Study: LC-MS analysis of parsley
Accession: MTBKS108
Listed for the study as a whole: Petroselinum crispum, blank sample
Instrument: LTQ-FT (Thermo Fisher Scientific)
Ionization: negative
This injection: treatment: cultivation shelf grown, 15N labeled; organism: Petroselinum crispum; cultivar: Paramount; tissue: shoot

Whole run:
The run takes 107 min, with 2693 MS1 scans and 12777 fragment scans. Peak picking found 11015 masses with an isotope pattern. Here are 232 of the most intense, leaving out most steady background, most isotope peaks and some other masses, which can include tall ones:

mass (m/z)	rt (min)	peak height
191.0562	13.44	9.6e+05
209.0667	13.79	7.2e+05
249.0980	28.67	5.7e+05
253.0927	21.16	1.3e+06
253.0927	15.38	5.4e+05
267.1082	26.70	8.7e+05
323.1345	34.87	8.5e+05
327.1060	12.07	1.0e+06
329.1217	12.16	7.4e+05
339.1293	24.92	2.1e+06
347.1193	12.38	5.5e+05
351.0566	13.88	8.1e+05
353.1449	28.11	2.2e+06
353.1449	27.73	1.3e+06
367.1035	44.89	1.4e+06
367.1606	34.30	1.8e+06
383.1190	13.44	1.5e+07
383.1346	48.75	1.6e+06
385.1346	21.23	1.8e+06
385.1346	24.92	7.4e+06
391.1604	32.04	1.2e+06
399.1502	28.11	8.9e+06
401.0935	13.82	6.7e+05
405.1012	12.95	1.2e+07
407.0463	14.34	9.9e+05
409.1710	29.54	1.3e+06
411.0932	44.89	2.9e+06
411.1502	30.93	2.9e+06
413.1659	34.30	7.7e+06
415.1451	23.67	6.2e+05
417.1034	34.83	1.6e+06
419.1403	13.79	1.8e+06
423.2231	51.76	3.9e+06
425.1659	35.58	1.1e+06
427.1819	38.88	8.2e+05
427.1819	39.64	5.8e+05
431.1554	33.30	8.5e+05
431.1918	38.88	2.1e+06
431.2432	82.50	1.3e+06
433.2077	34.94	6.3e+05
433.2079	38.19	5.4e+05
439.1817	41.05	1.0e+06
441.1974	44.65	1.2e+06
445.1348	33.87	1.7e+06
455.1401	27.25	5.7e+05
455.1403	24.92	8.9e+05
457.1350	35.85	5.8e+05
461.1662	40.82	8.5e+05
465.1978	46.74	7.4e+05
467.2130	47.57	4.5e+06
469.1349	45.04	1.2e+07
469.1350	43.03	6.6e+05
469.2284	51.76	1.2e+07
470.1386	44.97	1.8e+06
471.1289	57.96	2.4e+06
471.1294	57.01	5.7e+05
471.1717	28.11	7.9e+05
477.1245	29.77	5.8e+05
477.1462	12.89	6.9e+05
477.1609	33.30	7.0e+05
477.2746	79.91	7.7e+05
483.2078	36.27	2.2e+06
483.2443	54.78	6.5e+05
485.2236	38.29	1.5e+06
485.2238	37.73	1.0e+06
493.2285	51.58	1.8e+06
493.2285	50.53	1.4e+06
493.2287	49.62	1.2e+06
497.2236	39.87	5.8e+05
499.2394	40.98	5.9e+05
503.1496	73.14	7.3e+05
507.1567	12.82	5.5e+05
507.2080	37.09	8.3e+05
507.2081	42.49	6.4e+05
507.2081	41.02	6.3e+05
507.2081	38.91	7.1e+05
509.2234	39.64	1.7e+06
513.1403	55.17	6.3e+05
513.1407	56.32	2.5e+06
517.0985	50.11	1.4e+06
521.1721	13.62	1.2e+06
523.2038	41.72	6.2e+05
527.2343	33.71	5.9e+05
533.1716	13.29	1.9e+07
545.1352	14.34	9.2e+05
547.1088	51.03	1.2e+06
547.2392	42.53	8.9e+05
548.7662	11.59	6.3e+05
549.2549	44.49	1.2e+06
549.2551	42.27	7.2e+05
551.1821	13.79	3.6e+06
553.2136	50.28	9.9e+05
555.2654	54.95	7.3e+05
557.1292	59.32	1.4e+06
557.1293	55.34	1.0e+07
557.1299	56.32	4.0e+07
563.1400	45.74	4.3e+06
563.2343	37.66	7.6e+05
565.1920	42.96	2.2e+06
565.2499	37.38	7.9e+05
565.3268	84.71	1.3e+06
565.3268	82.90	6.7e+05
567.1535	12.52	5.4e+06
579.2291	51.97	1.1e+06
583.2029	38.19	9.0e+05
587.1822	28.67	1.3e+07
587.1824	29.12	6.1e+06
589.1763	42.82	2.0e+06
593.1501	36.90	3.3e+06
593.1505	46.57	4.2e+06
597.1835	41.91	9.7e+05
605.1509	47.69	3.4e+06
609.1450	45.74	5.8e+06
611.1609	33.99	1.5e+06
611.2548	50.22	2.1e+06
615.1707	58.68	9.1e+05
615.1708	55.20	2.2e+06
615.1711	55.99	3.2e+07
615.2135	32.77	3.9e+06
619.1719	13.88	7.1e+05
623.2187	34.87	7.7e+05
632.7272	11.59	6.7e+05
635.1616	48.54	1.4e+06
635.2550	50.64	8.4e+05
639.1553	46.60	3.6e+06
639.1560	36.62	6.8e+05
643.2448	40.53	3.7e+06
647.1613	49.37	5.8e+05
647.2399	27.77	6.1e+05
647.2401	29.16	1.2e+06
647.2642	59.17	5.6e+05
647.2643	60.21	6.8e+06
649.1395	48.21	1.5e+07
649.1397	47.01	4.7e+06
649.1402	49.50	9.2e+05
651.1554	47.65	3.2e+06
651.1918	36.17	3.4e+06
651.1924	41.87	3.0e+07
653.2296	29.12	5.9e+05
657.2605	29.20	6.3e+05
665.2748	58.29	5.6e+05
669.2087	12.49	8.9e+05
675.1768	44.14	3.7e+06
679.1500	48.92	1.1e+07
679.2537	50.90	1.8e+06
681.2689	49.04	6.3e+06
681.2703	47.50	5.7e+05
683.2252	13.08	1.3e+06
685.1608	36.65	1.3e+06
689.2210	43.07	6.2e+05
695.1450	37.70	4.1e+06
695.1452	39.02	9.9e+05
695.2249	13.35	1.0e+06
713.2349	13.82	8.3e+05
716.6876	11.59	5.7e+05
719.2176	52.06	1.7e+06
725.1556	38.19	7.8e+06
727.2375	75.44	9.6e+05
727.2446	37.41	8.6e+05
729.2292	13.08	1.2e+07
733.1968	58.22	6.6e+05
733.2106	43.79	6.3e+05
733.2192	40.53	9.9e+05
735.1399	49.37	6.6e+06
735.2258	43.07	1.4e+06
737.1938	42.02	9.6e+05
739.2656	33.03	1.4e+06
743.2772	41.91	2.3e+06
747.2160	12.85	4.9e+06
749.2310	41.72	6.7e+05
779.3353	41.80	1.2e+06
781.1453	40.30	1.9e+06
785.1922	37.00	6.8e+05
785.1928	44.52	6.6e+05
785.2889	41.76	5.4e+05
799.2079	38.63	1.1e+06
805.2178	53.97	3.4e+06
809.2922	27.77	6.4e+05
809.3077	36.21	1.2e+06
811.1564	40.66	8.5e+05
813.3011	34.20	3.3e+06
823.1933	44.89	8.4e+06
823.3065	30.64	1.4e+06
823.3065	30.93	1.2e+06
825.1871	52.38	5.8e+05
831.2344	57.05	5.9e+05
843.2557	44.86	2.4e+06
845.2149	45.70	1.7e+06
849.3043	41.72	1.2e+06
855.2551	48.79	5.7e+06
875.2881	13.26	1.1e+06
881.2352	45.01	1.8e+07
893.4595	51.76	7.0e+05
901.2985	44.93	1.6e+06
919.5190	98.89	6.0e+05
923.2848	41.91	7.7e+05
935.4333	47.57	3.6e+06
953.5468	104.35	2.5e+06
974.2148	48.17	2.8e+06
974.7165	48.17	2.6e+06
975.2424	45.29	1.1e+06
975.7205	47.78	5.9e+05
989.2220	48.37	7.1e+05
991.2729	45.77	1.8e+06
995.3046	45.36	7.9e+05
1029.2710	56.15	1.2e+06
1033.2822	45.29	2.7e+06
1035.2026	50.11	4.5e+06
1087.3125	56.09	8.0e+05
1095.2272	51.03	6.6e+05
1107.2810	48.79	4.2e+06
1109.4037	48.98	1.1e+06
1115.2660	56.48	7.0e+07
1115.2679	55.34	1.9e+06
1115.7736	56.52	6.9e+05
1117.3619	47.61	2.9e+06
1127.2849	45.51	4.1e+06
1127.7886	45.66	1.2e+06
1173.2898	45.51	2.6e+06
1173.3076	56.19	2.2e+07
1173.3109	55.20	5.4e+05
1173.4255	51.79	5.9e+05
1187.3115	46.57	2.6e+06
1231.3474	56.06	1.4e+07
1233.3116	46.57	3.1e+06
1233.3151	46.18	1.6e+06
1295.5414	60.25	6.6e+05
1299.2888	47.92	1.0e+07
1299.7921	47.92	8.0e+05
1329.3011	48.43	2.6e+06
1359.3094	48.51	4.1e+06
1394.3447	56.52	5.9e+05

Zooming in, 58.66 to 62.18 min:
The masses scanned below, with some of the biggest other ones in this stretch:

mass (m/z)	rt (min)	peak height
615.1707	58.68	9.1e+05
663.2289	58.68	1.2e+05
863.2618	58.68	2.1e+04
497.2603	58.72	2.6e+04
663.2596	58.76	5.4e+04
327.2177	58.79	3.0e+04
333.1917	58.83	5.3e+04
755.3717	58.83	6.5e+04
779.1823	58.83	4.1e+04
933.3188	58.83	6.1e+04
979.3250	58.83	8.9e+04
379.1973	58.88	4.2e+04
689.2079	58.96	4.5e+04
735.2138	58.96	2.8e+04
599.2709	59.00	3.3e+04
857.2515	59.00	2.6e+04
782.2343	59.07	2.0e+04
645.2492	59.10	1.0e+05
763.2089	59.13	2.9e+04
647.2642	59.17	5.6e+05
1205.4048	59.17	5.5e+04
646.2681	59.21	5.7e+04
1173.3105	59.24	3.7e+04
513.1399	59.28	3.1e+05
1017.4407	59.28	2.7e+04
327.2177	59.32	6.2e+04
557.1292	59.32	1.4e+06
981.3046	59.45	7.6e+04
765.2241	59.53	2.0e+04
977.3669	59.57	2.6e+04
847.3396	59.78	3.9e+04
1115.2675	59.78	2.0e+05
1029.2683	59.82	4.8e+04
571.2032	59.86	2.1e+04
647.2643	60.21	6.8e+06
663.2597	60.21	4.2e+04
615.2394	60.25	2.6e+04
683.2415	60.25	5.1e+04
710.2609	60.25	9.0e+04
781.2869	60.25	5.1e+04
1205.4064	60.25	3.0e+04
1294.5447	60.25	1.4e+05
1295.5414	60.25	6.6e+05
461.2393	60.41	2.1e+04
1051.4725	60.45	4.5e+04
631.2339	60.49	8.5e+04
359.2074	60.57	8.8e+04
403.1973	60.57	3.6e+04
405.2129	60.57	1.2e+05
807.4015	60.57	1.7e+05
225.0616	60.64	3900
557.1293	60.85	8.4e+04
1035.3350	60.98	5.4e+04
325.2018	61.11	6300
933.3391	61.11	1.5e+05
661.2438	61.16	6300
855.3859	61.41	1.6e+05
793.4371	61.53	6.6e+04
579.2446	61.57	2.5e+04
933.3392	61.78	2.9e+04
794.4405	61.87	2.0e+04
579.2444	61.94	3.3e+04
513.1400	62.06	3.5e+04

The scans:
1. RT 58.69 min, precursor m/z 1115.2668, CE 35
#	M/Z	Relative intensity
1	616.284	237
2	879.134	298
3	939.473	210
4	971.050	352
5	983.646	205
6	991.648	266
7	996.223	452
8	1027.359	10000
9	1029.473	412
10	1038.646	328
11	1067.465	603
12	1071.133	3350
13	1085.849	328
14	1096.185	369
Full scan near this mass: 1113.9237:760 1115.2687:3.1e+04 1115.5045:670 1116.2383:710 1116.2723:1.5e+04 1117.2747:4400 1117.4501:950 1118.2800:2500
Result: Ion formula probably C54H51O26-. This ion alone may not settle the call. Some main peaks are unassigned, so the spectrum may be mixed.

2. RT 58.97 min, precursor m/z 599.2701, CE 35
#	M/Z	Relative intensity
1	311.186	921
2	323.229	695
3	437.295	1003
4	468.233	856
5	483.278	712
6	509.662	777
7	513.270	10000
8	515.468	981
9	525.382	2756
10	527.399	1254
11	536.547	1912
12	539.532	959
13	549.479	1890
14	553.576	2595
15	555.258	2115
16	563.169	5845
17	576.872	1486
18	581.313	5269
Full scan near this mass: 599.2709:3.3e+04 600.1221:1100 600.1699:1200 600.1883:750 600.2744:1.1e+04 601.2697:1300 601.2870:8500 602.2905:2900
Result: Ion formula probably C29H43O13-. Some main peaks are unassigned, so the spectrum may be mixed.

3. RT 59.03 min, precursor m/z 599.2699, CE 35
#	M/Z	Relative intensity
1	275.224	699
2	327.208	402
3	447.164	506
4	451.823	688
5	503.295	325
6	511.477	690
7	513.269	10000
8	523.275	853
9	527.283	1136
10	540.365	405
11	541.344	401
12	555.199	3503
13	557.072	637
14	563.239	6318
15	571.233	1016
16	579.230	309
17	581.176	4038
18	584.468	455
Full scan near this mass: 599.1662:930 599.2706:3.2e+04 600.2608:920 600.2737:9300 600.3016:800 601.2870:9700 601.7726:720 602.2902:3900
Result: Ion formula probably C29H43O13-. Some main peaks are unassigned, so the spectrum may be mixed.

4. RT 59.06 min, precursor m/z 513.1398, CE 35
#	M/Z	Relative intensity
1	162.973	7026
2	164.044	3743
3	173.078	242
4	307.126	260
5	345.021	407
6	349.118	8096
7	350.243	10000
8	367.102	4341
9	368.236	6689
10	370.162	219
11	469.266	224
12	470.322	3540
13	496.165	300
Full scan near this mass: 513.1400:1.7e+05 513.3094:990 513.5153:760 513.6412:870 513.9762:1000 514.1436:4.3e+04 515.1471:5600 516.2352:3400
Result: Composition C26H25O11-; not identified further. This scan alone may not settle the call. Some main peaks are unassigned, so the spectrum may be mixed.

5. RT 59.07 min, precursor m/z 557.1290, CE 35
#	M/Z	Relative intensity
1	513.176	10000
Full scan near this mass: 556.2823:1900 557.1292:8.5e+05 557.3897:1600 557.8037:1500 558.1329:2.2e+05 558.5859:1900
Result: Ion formula probably C27H25O13-. This scan alone may not settle the call. Some main peaks are unassigned, so the spectrum may be mixed.

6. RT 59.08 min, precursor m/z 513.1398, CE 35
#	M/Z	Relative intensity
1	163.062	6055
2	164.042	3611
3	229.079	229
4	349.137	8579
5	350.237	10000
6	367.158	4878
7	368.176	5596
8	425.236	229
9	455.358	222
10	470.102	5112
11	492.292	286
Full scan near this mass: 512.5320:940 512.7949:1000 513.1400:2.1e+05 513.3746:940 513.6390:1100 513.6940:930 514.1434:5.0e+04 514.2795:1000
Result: Composition C26H25O11-; not identified further. This scan alone may not settle the call. Some main peaks are unassigned, so the spectrum may be mixed.

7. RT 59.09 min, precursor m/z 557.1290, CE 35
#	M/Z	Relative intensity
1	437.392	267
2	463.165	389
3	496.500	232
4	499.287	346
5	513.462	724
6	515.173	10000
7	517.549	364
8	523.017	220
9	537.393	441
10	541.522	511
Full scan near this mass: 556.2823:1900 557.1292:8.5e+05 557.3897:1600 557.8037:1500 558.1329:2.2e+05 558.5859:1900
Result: Ion formula probably C27H25O13-. This scan alone may not settle the call. Some main peaks are unassigned, so the spectrum may be mixed.

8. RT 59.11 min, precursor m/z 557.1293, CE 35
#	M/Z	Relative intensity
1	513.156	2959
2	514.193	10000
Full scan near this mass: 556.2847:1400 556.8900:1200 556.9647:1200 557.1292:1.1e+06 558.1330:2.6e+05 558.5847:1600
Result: Ion formula probably C27H25O13-. This scan alone may not settle the call. Some main peaks are unassigned, so the spectrum may be mixed.

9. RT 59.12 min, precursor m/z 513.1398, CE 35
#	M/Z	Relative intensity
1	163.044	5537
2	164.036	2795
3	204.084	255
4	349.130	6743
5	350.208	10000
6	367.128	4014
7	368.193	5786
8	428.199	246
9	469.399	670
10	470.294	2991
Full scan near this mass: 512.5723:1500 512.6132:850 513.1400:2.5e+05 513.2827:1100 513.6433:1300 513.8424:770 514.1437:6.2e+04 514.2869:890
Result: Composition C26H25O11-; not identified further. This scan alone may not settle the call. Some main peaks are unassigned, so the spectrum may be mixed.

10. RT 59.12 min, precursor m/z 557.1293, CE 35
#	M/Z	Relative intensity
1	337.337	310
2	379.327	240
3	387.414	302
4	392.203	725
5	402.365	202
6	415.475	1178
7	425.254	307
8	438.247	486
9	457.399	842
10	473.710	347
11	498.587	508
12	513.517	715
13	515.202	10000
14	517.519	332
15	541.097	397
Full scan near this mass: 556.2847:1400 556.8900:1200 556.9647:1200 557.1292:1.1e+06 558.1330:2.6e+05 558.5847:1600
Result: Ion formula probably C27H25O13-. This scan alone may not settle the call. Some main peaks are unassigned, so the spectrum may be mixed.

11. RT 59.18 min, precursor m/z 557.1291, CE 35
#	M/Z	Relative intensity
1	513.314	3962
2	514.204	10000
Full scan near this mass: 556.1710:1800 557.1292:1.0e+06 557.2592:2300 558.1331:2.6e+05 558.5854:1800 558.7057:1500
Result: Ion formula probably C27H25O13-. This scan alone may not settle the call. Some main peaks are unassigned, so the spectrum may be mixed.

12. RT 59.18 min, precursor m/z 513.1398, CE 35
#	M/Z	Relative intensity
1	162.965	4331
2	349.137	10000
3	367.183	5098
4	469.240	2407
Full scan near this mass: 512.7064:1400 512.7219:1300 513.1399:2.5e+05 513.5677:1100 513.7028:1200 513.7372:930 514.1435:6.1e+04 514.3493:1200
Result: Composition C26H25O11-; not identified further. This scan alone may not settle the call. Some main peaks are unassigned, so the spectrum may be mixed.

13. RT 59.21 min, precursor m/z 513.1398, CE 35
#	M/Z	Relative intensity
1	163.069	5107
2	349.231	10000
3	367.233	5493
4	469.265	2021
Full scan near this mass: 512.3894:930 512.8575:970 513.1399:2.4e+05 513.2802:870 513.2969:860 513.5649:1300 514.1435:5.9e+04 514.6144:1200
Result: Composition C26H25O11-; not identified further. This scan alone may not settle the call. Some main peaks are unassigned, so the spectrum may be mixed.

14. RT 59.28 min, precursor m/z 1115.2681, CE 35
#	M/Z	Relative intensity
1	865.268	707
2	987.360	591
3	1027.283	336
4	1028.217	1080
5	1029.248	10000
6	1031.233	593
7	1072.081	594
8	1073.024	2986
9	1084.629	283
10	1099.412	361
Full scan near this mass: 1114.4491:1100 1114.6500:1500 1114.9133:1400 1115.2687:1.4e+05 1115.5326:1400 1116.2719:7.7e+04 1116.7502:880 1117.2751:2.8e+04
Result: Ion formula probably C54H51O26-. This ion alone may not settle the call.

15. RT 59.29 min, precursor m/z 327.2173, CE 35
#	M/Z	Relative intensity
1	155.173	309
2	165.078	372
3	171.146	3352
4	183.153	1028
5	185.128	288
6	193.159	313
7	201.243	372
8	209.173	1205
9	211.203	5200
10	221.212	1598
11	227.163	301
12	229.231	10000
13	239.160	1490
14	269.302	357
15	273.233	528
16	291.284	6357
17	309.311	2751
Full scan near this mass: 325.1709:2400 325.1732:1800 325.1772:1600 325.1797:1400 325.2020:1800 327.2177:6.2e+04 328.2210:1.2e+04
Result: Composition C18H31O5-; not identified further. This scan alone may not settle the call. Some main peaks are unassigned, so the spectrum may be mixed.

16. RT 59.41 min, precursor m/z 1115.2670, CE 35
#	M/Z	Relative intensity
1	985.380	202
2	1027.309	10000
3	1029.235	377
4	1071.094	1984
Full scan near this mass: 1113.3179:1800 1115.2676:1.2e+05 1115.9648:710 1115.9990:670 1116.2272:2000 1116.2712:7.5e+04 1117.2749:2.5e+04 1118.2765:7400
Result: Ion formula probably C54H51O26-. This ion alone may not settle the call. Some main peaks are unassigned, so the spectrum may be mixed.

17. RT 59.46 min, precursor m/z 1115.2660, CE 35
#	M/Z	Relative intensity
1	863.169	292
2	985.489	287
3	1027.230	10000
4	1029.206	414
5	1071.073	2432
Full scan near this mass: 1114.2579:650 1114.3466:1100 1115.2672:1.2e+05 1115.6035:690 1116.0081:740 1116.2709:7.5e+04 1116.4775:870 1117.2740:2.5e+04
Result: Ion formula probably C54H51O26-. This ion alone may not settle the call.

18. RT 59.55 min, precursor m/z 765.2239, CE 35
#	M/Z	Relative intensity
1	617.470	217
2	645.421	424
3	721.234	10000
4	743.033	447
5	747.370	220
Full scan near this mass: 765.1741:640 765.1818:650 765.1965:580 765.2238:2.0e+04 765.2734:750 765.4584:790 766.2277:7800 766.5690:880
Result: Ion formula probably C35H41O19-. Estimated probability 0.68.
Assigned peaks:
  721.234: C34H41O17- loss of CO2

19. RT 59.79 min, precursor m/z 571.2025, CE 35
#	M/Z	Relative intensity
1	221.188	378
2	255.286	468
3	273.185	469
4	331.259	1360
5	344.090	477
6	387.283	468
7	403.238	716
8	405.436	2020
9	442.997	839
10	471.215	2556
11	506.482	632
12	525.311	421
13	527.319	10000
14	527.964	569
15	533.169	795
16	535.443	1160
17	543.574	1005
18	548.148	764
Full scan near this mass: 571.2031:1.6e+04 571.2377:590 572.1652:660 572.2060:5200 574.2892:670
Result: Ion formula probably C26H35O14-. This scan alone may not settle the call. Some main peaks are unassigned, so the spectrum may be mixed.

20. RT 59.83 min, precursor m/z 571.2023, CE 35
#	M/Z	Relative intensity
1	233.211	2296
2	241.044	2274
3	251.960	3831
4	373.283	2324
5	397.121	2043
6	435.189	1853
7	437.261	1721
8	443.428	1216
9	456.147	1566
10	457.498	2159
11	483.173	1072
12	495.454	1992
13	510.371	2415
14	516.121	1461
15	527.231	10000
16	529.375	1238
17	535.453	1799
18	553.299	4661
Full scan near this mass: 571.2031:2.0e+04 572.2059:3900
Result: Ion formula probably C26H35O14-. This scan alone may not settle the call. Some main peaks are unassigned, so the spectrum may be mixed.

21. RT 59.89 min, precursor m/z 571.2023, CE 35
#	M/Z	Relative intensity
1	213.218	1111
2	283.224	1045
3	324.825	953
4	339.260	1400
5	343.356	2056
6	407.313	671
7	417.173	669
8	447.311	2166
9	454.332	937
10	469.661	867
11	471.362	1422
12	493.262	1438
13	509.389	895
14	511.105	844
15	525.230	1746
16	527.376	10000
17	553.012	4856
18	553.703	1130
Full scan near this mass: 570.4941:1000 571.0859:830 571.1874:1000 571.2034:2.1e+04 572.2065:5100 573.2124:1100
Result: Ion formula probably C26H35O14-. This scan alone may not settle the call. Some main peaks are unassigned, so the spectrum may be mixed.

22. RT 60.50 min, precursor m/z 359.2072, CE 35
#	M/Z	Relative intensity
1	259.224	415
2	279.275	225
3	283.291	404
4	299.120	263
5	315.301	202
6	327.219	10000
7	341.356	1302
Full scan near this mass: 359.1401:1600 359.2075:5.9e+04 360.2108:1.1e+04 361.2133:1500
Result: Ion formula probably C18H31O7-.

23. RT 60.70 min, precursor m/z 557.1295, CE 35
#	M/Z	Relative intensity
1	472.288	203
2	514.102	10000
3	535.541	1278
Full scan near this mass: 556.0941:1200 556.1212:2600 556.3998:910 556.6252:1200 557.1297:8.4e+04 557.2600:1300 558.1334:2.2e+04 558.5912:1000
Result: Ion formula probably C27H25O13-. This scan alone may not settle the call. Some main peaks are unassigned, so the spectrum may be mixed.

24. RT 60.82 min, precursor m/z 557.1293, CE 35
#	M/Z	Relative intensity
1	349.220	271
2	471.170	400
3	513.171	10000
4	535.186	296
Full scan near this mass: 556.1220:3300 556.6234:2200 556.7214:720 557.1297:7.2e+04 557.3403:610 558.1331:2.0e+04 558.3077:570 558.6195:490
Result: Ion formula probably C27H25O13-. This scan alone may not settle the call. Some main peaks are unassigned, so the spectrum may be mixed.

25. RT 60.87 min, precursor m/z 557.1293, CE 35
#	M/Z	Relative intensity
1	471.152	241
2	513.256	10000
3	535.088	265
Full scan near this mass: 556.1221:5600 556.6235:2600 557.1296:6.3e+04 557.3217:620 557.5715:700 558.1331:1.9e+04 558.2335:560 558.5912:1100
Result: Ion formula probably C27H25O13-. This scan alone may not settle the call. Some main peaks are unassigned, so the spectrum may be mixed.

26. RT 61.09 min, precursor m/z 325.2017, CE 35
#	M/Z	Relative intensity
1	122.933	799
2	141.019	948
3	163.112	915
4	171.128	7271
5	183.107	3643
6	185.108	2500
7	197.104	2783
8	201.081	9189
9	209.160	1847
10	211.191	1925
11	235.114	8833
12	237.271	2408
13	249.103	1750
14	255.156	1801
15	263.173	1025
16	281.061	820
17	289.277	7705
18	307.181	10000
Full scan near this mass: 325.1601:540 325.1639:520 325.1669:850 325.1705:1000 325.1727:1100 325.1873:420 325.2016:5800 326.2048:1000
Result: Ion formula probably C18H29O5-. Some main peaks are unassigned, so the spectrum may be mixed.

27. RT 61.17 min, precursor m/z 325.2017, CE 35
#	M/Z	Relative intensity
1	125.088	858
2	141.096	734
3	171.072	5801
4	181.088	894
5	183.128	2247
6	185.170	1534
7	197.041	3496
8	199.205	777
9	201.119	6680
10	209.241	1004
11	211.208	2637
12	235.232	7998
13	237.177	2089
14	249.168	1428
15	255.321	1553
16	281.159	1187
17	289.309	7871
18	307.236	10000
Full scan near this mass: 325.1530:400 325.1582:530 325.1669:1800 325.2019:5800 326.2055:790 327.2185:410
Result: Ion formula probably C18H29O5-. Some main peaks are unassigned, so the spectrum may be mixed.

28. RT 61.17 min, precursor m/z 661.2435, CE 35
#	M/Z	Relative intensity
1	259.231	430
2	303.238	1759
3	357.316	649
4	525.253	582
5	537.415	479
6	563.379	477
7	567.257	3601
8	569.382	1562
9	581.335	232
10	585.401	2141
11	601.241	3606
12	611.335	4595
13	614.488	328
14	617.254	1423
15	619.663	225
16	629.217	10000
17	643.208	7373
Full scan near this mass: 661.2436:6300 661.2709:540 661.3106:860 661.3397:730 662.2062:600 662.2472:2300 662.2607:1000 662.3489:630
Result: Losses from the precursor: CH4O to 629.217, CO2 to 617.254.

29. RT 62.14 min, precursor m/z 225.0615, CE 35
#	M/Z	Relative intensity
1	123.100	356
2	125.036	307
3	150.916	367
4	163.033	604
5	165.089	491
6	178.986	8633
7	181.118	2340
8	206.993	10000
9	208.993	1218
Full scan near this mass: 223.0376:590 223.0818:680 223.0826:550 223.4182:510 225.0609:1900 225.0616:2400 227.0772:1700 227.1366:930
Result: Composition C7H13O8-; not identified further. This scan alone may not settle the call. Some main peaks are unassigned, so the spectrum may be mixed.

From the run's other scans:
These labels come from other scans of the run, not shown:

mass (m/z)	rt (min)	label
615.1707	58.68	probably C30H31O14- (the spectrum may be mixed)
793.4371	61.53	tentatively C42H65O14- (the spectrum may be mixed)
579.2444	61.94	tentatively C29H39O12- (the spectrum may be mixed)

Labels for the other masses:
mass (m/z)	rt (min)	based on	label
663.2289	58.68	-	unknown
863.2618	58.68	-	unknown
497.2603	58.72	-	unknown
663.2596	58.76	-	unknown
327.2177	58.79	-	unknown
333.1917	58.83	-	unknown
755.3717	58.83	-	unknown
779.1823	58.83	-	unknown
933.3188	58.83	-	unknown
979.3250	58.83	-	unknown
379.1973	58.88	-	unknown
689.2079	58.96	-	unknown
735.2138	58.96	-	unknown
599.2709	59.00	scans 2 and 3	tentatively C29H43O13- (the spectrum may be mixed)
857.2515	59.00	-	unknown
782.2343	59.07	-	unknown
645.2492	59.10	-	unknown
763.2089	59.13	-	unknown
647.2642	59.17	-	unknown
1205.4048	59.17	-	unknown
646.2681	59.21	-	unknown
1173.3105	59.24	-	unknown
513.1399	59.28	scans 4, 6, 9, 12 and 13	probably C26H25O11- (the spectrum may be mixed)
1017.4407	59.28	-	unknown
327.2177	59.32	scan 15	probably C18H31O5- (the spectrum may be mixed)
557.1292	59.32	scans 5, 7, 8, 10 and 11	tentatively C27H25O13- (the spectrum may be mixed)
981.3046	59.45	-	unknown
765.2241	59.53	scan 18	tentatively C35H41O19-
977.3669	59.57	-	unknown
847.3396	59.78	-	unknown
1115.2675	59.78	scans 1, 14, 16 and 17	tentatively C54H51O26- (the spectrum may be mixed)
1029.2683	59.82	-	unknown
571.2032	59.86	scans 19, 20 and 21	tentatively C26H35O14- (the spectrum may be mixed)
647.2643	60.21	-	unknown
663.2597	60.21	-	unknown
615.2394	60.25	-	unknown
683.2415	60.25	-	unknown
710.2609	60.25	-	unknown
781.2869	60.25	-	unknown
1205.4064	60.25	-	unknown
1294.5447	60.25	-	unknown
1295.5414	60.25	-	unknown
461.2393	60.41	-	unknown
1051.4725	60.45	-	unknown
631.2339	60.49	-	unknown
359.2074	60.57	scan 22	tentatively C18H31O7-
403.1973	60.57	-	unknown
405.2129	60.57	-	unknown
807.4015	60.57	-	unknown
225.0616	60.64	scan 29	probably C7H13O8- (the spectrum may be mixed)
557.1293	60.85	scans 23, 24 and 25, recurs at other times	tentatively C27H25O13- (the spectrum may be mixed) (perhaps background, or a peak's tail)
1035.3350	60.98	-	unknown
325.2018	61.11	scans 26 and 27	tentatively C18H29O5- (the spectrum may be mixed)
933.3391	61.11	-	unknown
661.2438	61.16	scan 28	unknown
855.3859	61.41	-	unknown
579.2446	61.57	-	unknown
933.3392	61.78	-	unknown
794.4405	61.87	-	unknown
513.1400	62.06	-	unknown